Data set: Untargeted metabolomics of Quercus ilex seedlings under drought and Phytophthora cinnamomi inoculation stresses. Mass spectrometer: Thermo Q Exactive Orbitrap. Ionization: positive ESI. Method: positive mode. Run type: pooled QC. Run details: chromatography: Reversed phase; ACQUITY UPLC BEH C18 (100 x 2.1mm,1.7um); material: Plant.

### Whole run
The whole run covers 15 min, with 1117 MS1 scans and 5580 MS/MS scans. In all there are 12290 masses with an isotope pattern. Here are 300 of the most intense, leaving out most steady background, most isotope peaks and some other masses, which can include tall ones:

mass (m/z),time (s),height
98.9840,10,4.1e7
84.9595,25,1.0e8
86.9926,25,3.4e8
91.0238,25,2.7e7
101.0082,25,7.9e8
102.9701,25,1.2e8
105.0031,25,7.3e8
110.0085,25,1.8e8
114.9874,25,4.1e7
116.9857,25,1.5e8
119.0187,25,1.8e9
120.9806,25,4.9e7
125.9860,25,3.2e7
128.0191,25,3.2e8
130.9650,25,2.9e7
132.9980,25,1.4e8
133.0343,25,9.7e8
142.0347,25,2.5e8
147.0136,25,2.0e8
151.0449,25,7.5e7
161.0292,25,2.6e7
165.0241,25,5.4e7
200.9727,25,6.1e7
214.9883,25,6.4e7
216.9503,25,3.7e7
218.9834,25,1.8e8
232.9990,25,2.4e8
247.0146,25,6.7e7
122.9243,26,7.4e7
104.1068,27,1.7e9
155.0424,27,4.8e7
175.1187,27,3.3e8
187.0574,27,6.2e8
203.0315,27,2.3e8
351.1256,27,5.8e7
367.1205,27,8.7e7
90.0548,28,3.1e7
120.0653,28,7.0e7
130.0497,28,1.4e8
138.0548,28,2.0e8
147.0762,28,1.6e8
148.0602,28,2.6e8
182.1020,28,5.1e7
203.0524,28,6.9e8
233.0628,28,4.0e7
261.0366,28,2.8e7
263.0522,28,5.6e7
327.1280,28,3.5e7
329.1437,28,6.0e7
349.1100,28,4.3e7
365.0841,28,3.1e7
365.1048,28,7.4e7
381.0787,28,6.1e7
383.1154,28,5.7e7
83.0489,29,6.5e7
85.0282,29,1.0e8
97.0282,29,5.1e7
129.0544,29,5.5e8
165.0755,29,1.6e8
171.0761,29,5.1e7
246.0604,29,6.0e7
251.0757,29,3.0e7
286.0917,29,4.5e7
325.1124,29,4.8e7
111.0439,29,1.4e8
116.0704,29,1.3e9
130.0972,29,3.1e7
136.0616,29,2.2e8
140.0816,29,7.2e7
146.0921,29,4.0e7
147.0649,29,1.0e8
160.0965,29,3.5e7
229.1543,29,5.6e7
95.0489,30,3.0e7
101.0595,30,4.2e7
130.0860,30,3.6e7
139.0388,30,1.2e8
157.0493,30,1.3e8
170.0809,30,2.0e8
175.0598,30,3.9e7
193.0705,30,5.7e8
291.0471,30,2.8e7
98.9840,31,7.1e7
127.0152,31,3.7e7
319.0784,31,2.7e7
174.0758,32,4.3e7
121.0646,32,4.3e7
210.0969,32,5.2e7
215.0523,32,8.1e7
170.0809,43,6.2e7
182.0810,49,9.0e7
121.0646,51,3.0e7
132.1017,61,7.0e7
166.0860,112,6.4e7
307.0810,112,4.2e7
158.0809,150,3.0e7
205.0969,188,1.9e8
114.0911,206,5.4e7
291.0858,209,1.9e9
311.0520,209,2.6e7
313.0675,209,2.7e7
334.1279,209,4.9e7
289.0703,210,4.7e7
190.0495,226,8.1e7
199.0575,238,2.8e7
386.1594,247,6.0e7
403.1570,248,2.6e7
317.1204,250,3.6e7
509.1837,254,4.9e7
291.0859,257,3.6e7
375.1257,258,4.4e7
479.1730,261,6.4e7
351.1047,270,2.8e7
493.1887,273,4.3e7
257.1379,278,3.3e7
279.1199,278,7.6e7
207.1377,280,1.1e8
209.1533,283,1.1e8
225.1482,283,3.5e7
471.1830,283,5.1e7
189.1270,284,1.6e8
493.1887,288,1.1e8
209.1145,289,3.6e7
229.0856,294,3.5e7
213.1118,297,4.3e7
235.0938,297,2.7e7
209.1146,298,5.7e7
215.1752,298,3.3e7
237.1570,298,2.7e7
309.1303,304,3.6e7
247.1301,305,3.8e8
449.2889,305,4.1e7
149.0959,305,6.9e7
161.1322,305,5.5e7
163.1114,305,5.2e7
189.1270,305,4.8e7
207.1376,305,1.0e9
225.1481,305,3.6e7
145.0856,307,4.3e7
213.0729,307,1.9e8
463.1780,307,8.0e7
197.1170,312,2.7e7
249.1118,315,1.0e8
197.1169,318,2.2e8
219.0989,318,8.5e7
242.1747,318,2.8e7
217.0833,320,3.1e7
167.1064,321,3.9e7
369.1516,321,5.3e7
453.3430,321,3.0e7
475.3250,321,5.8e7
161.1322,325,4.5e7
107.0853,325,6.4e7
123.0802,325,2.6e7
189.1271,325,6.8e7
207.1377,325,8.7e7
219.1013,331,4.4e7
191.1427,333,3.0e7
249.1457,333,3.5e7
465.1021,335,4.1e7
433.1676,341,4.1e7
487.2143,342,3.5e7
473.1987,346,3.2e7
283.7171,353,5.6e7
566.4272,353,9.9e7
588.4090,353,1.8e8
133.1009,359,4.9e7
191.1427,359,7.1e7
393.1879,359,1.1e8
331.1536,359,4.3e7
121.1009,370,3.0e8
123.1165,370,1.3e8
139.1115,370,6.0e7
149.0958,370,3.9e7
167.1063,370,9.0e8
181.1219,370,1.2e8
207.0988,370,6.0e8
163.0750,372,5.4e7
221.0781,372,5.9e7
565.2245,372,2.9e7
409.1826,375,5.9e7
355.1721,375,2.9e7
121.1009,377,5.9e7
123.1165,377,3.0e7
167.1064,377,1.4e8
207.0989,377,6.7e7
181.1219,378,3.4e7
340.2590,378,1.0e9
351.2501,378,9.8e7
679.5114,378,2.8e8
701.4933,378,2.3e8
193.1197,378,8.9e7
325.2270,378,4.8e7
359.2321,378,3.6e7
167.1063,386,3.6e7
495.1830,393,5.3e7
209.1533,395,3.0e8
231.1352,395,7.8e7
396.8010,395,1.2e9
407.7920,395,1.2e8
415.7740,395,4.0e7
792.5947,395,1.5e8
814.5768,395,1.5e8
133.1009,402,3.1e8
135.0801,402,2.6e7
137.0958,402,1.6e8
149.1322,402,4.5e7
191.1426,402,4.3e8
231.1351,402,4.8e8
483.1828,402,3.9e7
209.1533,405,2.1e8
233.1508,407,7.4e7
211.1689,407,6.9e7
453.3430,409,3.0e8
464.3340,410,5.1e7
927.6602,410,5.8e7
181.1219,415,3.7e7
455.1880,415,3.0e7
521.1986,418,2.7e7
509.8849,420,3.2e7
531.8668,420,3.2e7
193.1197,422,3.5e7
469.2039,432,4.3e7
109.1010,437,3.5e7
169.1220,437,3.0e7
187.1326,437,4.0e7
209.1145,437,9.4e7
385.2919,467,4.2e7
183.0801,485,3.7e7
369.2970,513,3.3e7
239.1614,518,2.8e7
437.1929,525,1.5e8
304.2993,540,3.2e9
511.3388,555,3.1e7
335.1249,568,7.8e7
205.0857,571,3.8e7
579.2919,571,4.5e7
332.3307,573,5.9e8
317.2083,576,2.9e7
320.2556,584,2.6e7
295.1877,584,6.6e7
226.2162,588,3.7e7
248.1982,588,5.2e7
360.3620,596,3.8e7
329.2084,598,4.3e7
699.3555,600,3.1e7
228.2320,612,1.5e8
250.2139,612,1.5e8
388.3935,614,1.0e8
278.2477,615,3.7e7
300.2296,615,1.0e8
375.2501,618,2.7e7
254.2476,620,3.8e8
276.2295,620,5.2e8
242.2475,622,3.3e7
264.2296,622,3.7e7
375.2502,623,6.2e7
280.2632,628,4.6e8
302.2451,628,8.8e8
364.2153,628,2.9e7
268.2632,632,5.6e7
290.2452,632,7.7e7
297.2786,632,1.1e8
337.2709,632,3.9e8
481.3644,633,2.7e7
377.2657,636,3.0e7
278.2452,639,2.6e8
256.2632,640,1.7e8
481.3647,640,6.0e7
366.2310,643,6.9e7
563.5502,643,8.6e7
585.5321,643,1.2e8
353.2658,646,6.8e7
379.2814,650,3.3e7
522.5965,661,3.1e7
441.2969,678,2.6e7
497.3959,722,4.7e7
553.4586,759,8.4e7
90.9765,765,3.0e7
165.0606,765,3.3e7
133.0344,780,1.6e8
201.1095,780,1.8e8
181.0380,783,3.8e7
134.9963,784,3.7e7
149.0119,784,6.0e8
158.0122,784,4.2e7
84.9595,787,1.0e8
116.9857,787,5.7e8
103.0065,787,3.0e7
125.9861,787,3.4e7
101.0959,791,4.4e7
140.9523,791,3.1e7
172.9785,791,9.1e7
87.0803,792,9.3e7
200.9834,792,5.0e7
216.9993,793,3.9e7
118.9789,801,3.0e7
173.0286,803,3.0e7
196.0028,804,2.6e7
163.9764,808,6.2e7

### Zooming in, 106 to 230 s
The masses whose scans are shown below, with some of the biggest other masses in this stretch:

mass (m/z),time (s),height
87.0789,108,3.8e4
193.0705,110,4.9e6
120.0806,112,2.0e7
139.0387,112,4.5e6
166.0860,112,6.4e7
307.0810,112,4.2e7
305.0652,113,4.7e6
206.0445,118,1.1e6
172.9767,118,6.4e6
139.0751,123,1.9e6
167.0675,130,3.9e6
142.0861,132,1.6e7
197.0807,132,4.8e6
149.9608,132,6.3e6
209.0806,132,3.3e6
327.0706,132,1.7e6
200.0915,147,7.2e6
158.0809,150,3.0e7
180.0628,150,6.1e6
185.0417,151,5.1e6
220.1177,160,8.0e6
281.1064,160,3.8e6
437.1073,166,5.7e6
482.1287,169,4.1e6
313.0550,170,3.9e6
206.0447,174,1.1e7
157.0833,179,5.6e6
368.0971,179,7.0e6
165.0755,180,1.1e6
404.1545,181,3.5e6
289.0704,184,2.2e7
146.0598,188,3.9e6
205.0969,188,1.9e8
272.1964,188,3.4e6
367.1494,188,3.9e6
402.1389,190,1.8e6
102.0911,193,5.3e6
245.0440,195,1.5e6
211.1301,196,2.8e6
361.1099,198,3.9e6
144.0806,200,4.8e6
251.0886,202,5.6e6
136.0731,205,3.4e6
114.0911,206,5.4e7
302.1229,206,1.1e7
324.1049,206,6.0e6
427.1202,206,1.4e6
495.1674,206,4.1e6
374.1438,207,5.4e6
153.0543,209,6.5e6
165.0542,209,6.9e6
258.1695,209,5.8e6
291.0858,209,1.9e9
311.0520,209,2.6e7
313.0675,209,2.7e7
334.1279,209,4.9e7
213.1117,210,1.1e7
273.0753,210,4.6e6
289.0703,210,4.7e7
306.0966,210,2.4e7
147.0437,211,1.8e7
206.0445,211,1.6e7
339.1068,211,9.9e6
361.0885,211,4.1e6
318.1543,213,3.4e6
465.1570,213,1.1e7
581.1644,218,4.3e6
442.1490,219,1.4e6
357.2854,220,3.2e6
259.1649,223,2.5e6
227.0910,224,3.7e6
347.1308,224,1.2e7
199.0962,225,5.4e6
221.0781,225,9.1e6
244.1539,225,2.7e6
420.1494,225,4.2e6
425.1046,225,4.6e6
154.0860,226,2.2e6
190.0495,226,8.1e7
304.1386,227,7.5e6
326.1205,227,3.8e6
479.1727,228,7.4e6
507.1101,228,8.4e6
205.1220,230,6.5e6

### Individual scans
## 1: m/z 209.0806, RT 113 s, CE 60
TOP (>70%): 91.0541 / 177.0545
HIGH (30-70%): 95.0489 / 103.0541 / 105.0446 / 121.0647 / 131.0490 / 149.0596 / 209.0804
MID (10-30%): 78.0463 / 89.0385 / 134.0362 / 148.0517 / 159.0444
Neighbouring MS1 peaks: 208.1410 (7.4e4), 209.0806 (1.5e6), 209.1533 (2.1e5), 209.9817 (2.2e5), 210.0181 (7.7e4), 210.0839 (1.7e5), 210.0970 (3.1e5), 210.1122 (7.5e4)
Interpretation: Composition C11H13O4+; not identified further. (p = 1.00).
Chance of each structure for C11H12O4 [M+H]+:
- Sinapaldehyde, COc1cc(C=CC=O)cc(OC)c1O: 28%
- not listed: 72%

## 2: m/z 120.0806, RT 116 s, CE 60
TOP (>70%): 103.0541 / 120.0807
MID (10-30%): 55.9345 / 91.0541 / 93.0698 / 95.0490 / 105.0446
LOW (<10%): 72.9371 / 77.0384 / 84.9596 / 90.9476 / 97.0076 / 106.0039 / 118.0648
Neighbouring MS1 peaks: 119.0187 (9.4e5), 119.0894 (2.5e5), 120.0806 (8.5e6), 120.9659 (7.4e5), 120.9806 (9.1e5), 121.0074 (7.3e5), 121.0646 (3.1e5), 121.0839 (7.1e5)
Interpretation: Composition C8H10N+; not identified further. May be an in-source fragment. (p = 1.00)

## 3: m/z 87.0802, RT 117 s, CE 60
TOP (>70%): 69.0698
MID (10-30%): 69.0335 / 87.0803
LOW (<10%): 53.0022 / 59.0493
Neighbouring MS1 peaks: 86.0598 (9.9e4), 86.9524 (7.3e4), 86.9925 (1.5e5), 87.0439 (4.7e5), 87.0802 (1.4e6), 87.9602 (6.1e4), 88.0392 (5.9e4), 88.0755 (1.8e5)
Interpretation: C5H11O+; most likely C5H10O as [M+H]+. No structure assigned. (p = 0.99).
Chance of each structure for C5H10O [M+H]+:
- Cyclopentanol, OC1CCCC1: 25%
- 2-Methyltetrahydrofuran, CC1CCCO1: 5%
- Isoprenol, C=C(C)CCO: 4%
- Tetrahydropyran, C1CCOCC1: 3%
- not listed: 63%

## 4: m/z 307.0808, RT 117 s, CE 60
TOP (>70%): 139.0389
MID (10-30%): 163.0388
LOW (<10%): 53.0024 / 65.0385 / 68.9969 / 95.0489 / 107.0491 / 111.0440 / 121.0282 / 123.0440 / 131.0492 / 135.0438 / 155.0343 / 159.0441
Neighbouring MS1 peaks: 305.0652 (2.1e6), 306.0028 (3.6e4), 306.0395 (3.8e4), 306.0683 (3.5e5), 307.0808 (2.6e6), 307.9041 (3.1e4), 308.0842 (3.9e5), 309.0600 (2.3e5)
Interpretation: C15H14O7, [M+H]+: Epigallocatechin or an isomer (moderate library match). Oc1c(O)cc(C2Oc3cc(O)cc(O)c3CC2O)cc1O. (Flavonoids)

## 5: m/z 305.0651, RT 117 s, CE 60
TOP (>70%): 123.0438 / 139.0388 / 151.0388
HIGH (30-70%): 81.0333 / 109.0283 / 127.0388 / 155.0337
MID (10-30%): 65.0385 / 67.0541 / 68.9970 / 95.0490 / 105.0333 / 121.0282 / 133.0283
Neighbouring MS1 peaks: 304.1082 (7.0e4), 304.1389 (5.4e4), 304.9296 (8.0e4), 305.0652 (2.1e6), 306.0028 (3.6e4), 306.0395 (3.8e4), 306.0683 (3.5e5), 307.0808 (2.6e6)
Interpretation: C15H13O7+; most likely C15H12O7 as [M+H]+. No structure assigned. (p = 0.93)

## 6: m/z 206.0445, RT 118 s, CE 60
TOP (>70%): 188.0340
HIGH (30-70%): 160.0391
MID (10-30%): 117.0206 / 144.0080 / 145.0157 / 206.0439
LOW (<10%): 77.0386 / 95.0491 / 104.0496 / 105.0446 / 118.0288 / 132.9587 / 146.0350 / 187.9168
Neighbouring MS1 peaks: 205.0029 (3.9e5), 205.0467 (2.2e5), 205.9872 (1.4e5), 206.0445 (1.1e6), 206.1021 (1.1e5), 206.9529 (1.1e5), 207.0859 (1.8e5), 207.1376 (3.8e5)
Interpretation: C10H8NO4+; most likely C10H7NO4 as [M+H]+. No structure assigned. (p = 0.97)

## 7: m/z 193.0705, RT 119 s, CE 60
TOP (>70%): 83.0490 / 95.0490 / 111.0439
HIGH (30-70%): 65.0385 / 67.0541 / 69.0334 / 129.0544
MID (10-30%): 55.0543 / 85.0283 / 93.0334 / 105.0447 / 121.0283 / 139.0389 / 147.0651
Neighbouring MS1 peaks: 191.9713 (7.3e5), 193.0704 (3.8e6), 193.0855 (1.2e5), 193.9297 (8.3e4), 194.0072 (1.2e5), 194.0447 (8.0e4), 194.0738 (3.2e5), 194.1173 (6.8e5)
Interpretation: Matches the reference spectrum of Quinic acid. Formula C7H12O6, ion [M+H]+, structure OC1(C(=O)O)CC(O)C(O)C(O)C1. Class: Organooxygen compounds.

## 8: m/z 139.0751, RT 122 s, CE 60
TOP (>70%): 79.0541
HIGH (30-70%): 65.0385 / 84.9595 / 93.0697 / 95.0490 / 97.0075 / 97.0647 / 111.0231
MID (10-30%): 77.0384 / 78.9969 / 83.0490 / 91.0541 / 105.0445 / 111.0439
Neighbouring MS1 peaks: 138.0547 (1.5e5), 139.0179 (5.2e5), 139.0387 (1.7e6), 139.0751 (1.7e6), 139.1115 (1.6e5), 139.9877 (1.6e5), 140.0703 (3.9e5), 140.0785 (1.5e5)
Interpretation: Composition C8H11O2+; not identified further. (p = 1.00)

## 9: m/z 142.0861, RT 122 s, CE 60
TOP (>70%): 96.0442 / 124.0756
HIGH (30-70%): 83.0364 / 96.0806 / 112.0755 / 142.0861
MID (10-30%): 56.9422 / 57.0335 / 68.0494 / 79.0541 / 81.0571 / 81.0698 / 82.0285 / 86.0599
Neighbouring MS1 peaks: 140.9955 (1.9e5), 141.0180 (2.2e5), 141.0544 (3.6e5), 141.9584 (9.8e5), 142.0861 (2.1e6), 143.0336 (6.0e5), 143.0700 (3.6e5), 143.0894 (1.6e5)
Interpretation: Composition C7H12NO2+; not identified further. (p = 1.00)

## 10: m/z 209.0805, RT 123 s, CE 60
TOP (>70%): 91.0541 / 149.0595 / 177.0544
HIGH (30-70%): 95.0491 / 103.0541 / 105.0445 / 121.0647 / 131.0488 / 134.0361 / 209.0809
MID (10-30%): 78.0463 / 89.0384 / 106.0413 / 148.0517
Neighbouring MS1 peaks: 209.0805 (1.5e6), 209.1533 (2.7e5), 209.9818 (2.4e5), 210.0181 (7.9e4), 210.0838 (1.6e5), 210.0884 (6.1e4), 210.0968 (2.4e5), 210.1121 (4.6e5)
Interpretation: Composition C11H13O4+; not identified further. (p = 1.00)

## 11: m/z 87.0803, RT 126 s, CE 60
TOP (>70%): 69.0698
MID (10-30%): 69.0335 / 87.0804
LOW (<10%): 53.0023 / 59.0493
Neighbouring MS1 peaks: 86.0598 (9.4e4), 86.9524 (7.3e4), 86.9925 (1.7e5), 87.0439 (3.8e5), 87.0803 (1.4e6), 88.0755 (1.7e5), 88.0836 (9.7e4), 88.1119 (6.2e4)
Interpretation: C5H11O+; most likely C5H10O as [M+H]+. No structure assigned. (p = 0.99).
Chance of each structure for C5H10O [M+H]+:
- Cyclopentanol, OC1CCCC1: 25%
- 2-Methyltetrahydrofuran, CC1CCCO1: 5%
- Isoprenol, C=C(C)CCO: 4%
- Tetrahydropyran, C1CCOCC1: 3%
- not listed: 63%

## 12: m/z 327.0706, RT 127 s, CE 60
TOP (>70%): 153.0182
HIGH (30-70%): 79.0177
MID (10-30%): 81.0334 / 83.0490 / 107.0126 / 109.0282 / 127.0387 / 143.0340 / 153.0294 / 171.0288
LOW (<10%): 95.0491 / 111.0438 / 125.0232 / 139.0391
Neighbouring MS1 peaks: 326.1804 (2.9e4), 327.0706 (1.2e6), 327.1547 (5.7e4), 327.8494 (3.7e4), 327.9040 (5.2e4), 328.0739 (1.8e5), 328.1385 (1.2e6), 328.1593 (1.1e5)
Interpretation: C14H15O9+; most likely C14H14O9 as [M+H]+. No structure assigned. (p = 0.74).
Chance of each structure:
- 3-Galloylshikimic acid, O=C(O)C1=CC(OC(=O)c2cc(O)c(O)c(O)c2)C(O)C(O)C1 as [M+H]+: 12%
- Theogallin, O=C(OC1CC(O)(C(=O)O)CC(O)C1O)c1cc(O)c(O)c(O)c1 as [M+H-H2O]+: 8%
- O=C(O)C1=CC(O)C(OC(=O)c2cc(O)c(O)c(O)c2)C(O)C1 as [M+H]+: 3%
- not listed: 77%

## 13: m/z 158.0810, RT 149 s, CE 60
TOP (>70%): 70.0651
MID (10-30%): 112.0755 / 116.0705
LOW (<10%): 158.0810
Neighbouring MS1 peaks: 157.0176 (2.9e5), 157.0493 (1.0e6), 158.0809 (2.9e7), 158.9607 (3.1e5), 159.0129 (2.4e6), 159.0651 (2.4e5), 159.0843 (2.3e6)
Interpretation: Neutral losses: C2H2O to 116.0705, CH2O2 to 112.0755. [M+H]+ of C7H11NO3, probably N-acetylproline, CC(=O)N1CCCC1C(=O)O. (p = 0.78). Likely class: Carboxylic acids and derivatives. This scan alone may not settle the call.
Chance of each structure for C7H11NO3 [M+H]+:
- N-acetylproline, CC(=O)N1CCCC1C(=O)O: 78%
- not listed: 22%

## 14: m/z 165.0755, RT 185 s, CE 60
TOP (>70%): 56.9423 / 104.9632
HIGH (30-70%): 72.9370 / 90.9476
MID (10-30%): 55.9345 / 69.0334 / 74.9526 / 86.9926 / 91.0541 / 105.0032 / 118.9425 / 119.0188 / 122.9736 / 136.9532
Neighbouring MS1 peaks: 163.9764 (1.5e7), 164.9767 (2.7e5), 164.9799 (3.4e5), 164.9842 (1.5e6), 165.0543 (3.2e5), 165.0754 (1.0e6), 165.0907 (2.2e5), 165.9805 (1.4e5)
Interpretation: C6H13O5+; most likely C6H12O5 as [M+H]+. No structure assigned. Much of the strong signal is not assigned to this ion. The spectrum may be mixed.

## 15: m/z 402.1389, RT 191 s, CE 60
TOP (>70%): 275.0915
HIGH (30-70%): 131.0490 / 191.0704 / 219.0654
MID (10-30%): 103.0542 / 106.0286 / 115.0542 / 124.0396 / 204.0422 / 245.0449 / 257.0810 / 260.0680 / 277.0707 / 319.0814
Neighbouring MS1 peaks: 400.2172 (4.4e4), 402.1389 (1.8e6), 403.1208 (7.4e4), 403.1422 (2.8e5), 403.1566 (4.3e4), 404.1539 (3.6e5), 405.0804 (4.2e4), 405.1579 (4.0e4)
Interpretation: Tentative composition C17H24NO10+. (p = 0.79)

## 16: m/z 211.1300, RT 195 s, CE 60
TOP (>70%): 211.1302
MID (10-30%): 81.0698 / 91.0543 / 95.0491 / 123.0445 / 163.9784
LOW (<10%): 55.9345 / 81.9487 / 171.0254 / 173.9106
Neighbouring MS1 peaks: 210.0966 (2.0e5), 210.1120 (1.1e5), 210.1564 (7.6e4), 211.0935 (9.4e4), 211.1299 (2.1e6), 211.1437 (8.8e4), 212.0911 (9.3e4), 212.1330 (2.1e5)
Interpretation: Composition C10H20NaO3+; not identified further. Another ion of the same compound would help confirm this.

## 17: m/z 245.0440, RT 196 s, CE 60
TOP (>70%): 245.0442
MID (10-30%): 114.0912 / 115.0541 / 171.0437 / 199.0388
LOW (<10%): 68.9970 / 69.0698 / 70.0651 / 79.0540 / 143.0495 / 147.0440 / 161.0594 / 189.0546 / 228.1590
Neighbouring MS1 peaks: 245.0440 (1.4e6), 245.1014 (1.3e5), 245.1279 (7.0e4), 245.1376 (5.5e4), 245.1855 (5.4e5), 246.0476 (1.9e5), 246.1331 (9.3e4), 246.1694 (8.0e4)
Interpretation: Neutral losses: CH2O2 to 199.0388, C2H2O3 to 171.0437. By mass alone: 115.0541 C9H7+, 70.0651 C4H8N+. Possible markers: 70.0651 (proline immonium). No confident formula. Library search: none.

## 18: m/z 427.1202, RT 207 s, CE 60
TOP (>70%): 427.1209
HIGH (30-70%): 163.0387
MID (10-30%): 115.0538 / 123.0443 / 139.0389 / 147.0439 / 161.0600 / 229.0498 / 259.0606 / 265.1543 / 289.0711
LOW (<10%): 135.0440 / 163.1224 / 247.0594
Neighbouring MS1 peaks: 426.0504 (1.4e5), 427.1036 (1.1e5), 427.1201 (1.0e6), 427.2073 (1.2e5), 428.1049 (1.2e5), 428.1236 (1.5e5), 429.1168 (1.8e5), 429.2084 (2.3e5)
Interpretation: By mass alone: 163.1224 C10H15N2+, 139.0389 C7H7O3+, 123.0443 C7H7O2+, 115.0538 C9H7+. No confident formula. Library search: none.

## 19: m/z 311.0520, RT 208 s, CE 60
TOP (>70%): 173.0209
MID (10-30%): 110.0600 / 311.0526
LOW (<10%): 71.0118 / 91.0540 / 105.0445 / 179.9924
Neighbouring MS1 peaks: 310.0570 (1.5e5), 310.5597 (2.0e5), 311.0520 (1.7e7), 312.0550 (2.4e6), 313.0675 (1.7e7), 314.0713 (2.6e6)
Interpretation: Tentative composition C15H12NaO6+. (p = 0.62)

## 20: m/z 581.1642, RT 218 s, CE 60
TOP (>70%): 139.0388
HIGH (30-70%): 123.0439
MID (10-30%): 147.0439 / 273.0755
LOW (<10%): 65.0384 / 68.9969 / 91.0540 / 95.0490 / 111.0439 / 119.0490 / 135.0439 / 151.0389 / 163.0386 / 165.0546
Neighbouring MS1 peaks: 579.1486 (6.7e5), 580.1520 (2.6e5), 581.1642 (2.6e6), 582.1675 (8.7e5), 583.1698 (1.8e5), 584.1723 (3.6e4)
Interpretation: Composition C30H29O12+; not identified further. (p = 0.99) Likely class: Flavonoids.

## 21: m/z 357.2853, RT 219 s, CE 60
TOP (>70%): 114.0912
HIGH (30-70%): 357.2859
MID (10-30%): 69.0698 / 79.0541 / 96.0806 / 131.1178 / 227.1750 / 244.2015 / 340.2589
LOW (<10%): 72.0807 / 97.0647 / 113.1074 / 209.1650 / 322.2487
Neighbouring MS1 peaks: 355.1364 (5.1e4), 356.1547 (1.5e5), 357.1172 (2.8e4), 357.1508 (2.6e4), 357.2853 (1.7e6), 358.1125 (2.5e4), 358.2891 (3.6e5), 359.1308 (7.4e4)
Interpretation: C18H37N4O3+; most likely C18H36N4O3 as [M+H]+. No structure assigned. (p = 0.95).
Chance of each structure for C18H36N4O3 [M+H]+:
- NCCCCCC(=O)NCCCCCC(=O)NCCCCCC(N)=O (in silico): 21%
- not listed: 79%

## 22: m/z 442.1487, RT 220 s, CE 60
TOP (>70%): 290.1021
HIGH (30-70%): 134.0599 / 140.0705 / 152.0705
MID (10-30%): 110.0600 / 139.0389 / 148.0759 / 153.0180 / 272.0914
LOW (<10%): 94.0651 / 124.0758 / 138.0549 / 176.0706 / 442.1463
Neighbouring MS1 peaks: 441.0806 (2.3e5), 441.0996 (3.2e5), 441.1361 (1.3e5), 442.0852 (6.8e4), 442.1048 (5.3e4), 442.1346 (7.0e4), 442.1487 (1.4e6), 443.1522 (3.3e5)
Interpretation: C23H24NO8+; most likely C23H23NO8 as [M+H]+. No structure assigned. (p = 0.93).
Chance of each structure for C23H23NO8 [M+H]+:
- Cc1ncc(CO)c(Cc2c(O)cc(O)c3c2OC(c2ccc(O)c(O)c2)C(O)C3)c1O (in silico): 15%
- not listed: 85%

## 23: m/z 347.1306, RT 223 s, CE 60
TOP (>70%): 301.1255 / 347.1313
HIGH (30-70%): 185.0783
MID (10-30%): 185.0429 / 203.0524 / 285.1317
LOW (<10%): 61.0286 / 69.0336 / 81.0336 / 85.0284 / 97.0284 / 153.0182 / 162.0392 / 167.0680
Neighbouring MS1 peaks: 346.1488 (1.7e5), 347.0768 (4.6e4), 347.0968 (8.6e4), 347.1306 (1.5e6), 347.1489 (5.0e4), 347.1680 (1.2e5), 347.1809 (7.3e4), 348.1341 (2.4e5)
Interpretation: C13H24NaO9+; most likely C13H24O9 as [M+Na]+. No structure assigned. (p = 0.95).
Chance of each structure for C13H24O9 [M+Na]+:
- O=C(O)C(O)CCCCCOC1OC(CO)C(O)C(O)C1O (in silico): 11%
- not listed: 89%

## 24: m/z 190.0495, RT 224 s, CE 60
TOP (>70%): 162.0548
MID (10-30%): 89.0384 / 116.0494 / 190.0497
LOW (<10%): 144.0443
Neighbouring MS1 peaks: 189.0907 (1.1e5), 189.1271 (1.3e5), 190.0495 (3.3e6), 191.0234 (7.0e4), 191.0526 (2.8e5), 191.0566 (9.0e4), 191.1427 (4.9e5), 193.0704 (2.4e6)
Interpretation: C10H7NO3, seen as [M+H]+. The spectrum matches Kynurenic acid, O=c1cc(C(=O)O)[nH]c2ccccc12 (MSI level 2). Stereochemistry is not determined.

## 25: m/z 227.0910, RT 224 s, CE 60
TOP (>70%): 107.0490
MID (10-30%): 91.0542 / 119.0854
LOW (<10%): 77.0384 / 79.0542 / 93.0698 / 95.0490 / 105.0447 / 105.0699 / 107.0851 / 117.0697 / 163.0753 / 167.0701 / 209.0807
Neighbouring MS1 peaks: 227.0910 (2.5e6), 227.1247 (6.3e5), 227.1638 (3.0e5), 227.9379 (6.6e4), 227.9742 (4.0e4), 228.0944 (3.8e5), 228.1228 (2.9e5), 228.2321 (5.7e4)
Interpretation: C11H15O5+; most likely C11H14O5 as [M+H]+. No structure assigned. (p = 0.96).
Chance of each structure for C11H14O5 [M+H]+:
- Genipin, COC(=O)C1=COC(O)C2C(CO)=CCC12: 19%
- not listed: 81%

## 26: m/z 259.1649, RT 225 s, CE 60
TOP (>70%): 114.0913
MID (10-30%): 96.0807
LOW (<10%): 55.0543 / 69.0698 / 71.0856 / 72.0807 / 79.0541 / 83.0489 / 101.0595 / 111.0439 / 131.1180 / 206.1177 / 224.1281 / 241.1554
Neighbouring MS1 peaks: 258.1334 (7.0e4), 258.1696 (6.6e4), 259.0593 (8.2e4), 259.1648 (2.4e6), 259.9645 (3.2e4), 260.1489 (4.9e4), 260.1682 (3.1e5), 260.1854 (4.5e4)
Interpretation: C12H23N2O4+; most likely C12H22N2O4 as [M+H]+. No structure assigned. (p = 0.84)

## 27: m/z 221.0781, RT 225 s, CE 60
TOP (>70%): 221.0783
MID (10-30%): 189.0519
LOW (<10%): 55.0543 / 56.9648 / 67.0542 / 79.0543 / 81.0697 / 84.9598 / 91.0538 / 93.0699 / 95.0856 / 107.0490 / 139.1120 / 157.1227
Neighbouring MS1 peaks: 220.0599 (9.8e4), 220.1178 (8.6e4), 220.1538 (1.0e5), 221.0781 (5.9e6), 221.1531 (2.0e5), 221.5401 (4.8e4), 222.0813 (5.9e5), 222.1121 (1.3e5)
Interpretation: C10H14NaO4+; most likely C10H14O4 as [M+Na]+. No structure assigned. (p = 0.94)

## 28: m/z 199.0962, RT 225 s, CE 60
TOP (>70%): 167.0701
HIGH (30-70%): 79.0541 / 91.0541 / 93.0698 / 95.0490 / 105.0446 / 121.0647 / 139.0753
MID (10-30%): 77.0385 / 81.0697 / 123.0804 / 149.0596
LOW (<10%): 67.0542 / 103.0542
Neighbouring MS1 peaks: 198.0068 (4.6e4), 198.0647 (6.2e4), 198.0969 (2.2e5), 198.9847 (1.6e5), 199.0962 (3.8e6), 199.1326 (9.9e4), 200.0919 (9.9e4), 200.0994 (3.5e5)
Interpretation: Comes out with scan 27, and the two masses fit one molecule, C10H14O4, as [M+Na]+ there and [M+H]+ here. The ion is then C10H15O4+.

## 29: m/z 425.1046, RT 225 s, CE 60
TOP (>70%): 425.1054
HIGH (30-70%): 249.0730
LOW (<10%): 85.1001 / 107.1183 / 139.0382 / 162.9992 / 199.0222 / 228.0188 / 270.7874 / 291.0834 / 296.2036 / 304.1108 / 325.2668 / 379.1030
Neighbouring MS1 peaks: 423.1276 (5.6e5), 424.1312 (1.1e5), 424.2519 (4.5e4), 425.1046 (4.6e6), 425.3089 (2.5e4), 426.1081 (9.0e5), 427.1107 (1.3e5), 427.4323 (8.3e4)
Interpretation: Neutral losses: C6H8O6 to 249.0730. C17H22NaO11+; most likely C17H22O11 as [M+Na]+. No structure assigned. This scan alone may not settle the call. (p = 0.92)

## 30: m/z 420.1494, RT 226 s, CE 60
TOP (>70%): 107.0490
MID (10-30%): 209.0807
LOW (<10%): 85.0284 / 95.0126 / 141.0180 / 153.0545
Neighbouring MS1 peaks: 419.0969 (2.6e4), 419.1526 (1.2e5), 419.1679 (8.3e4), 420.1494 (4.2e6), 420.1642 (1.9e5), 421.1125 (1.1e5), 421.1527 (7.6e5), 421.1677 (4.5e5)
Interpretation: Elutes with scan 29, and together they fit one molecule, C17H22O11, as [M+Na]+ there and [M+NH4]+ here. That would make the ion C17H26NO11+.

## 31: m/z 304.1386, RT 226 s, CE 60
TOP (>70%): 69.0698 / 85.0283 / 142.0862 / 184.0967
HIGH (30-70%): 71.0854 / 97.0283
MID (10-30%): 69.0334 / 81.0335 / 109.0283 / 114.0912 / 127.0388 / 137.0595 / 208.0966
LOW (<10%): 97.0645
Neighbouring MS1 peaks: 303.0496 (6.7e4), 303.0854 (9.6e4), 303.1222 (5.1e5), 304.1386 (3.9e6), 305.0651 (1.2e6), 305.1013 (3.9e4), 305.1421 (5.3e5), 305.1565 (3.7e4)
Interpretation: Composition C13H22NO7+; not identified further. (p = 0.98)

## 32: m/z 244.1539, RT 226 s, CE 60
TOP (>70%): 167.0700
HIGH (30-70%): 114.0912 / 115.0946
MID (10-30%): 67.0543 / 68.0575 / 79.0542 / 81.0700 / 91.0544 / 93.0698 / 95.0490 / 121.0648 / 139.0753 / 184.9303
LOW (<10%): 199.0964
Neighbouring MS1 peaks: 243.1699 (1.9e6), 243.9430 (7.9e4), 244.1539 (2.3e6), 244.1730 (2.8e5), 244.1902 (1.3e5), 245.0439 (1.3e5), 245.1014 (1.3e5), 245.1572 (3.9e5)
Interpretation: Composition C12H22NO4+; not identified further. (p = 1.00)

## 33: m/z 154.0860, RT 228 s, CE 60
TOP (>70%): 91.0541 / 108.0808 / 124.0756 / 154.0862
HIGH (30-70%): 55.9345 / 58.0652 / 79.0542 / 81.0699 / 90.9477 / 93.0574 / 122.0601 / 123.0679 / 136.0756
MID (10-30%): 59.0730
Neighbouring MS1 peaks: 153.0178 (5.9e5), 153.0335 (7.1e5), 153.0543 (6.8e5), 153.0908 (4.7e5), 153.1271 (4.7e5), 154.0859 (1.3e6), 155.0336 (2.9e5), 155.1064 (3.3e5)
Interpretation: C8H12NO2+; most likely C8H11NO2 as [M+H]+. No structure assigned. (p = 0.74)

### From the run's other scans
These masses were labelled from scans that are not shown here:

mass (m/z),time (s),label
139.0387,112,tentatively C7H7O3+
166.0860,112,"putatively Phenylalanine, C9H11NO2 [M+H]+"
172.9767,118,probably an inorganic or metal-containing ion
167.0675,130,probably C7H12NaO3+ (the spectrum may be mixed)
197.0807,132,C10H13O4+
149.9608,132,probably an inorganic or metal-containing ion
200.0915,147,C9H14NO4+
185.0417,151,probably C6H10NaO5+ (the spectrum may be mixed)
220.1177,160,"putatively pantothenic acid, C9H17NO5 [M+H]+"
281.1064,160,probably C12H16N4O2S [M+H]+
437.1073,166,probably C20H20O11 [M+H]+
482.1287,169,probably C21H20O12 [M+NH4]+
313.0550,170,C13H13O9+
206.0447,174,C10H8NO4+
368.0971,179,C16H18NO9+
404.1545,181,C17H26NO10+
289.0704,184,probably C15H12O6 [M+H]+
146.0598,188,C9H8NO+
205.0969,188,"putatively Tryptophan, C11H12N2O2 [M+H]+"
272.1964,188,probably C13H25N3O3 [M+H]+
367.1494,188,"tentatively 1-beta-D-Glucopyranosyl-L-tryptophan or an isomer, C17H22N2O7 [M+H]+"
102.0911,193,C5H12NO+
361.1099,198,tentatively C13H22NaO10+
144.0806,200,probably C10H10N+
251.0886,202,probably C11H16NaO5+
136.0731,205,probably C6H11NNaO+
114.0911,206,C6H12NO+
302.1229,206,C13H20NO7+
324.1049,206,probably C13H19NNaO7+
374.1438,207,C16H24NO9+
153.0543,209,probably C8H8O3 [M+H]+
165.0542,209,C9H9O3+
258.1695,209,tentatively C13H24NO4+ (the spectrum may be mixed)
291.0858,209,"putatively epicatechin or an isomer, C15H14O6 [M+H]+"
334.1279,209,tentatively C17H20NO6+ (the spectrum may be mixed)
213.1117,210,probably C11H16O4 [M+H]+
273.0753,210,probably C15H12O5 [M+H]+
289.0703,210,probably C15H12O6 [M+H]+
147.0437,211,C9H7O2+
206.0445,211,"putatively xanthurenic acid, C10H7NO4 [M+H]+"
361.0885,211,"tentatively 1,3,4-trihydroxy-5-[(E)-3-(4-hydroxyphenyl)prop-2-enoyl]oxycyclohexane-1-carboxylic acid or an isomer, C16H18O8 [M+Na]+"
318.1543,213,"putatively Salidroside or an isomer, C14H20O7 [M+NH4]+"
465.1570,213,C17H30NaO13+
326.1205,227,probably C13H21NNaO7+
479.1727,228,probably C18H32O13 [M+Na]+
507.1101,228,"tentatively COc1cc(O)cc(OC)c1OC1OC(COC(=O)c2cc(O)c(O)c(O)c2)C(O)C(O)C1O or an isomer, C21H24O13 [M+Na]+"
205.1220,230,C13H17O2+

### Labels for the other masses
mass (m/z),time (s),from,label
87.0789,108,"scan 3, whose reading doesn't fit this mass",unlabelled
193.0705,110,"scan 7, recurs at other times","putatively Quinic acid, C7H12O6 [M+H]+ (perhaps background, or a peak's tail)"
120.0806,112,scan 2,C8H10N+
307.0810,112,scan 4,"tentatively Epigallocatechin or an isomer, C15H14O7 [M+H]+"
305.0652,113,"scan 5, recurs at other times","probably C15H12O7 [M+H]+ (perhaps background, or a peak's tail)"
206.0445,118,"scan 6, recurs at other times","probably C10H7NO4 [M+H]+ (perhaps background, or a peak's tail)"
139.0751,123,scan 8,C8H11O2+
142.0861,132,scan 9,C7H12NO2+
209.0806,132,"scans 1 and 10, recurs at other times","C11H13O4+ (perhaps background, or a peak's tail)"
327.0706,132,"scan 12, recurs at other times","probably C14H14O9 [M+H]+ (perhaps background, or a peak's tail)"
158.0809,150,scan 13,"likely N-acetylproline, C7H11NO3 [M+H]+"
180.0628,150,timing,probably [M+Na]+ of the molecule that gives 158.0809 (likely N-acetylproline)
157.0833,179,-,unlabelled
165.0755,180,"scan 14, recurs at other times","probably C6H12O5 [M+H]+ (the spectrum may be mixed) (perhaps background, or a peak's tail)"
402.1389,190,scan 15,tentatively C17H24NO10+
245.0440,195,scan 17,unlabelled
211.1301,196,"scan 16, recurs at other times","probably C10H20NaO3+ (perhaps background, or a peak's tail)"
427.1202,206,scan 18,unlabelled
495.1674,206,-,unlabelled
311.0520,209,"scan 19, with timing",probably [M+Na]+ of the molecule that gives 289.0703 (C15H12O6)
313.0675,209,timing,probably [M+Na]+ of the molecule that gives 291.0858 (putatively epicatechin or an isomer)
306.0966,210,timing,probably [M+NH4]+ of the molecule that gives 289.0703 (C15H12O6)
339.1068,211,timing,probably [M+H]+ of the molecule that gives 361.0885 (C16H18O8)
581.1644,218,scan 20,C30H29O12+
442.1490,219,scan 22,probably C23H23NO8 [M+H]+
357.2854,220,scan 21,probably C18H36N4O3 [M+H]+
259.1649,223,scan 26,probably C12H22N2O4 [M+H]+
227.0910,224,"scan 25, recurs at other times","probably C11H14O5 [M+H]+ (perhaps background, or a peak's tail)"
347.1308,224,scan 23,probably C13H24O9 [M+Na]+
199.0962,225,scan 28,probably C10H14O4 [M+H]+
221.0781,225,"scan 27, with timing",probably [M+Na]+ of the molecule that gives 199.0962 (C10H14O4)
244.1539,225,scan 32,C12H22NO4+
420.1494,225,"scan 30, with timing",probably [M+NH4]+ of the molecule that gives 425.1046 (C17H22O11)
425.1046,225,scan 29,probably C17H22O11 [M+Na]+
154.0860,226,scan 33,probably C8H11NO2 [M+H]+
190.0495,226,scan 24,"putatively Kynurenic acid, C10H7NO3 [M+H]+"
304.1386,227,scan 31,C13H22NO7+

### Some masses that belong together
- At 150 s, 2 masses probably come from one molecule, likely N-acetylproline (C7H11NO3): 158.0809 [M+H]+ and 180.0628 [M+Na]+.
- At 209 s, 2 masses probably come from one molecule, putatively epicatechin or an isomer (C15H14O6): 291.0858 [M+H]+ and 313.0675 [M+Na]+.
- At 210 s, 3 masses probably come from one molecule, C15H12O6: 289.0703 [M+H]+, 311.0520 [M+Na]+ and 306.0966 [M+NH4]+.
- At 211 s, 2 masses probably come from one molecule, tentatively 1,3,4-trihydroxy-5-[(E)-3-(4-hydroxyphenyl)prop-2-enoyl]oxycyclohexane-1-carboxylic acid or an isomer (C16H18O8): 361.0885 [M+Na]+ and 339.1068 [M+H]+.
- At 225 s, 2 masses probably come from one molecule, C10H14O4: 199.0962 [M+H]+ and 221.0781 [M+Na]+.
- At 225 s, 2 masses probably come from one molecule, C17H22O11: 425.1046 [M+Na]+ and 420.1494 [M+NH4]+.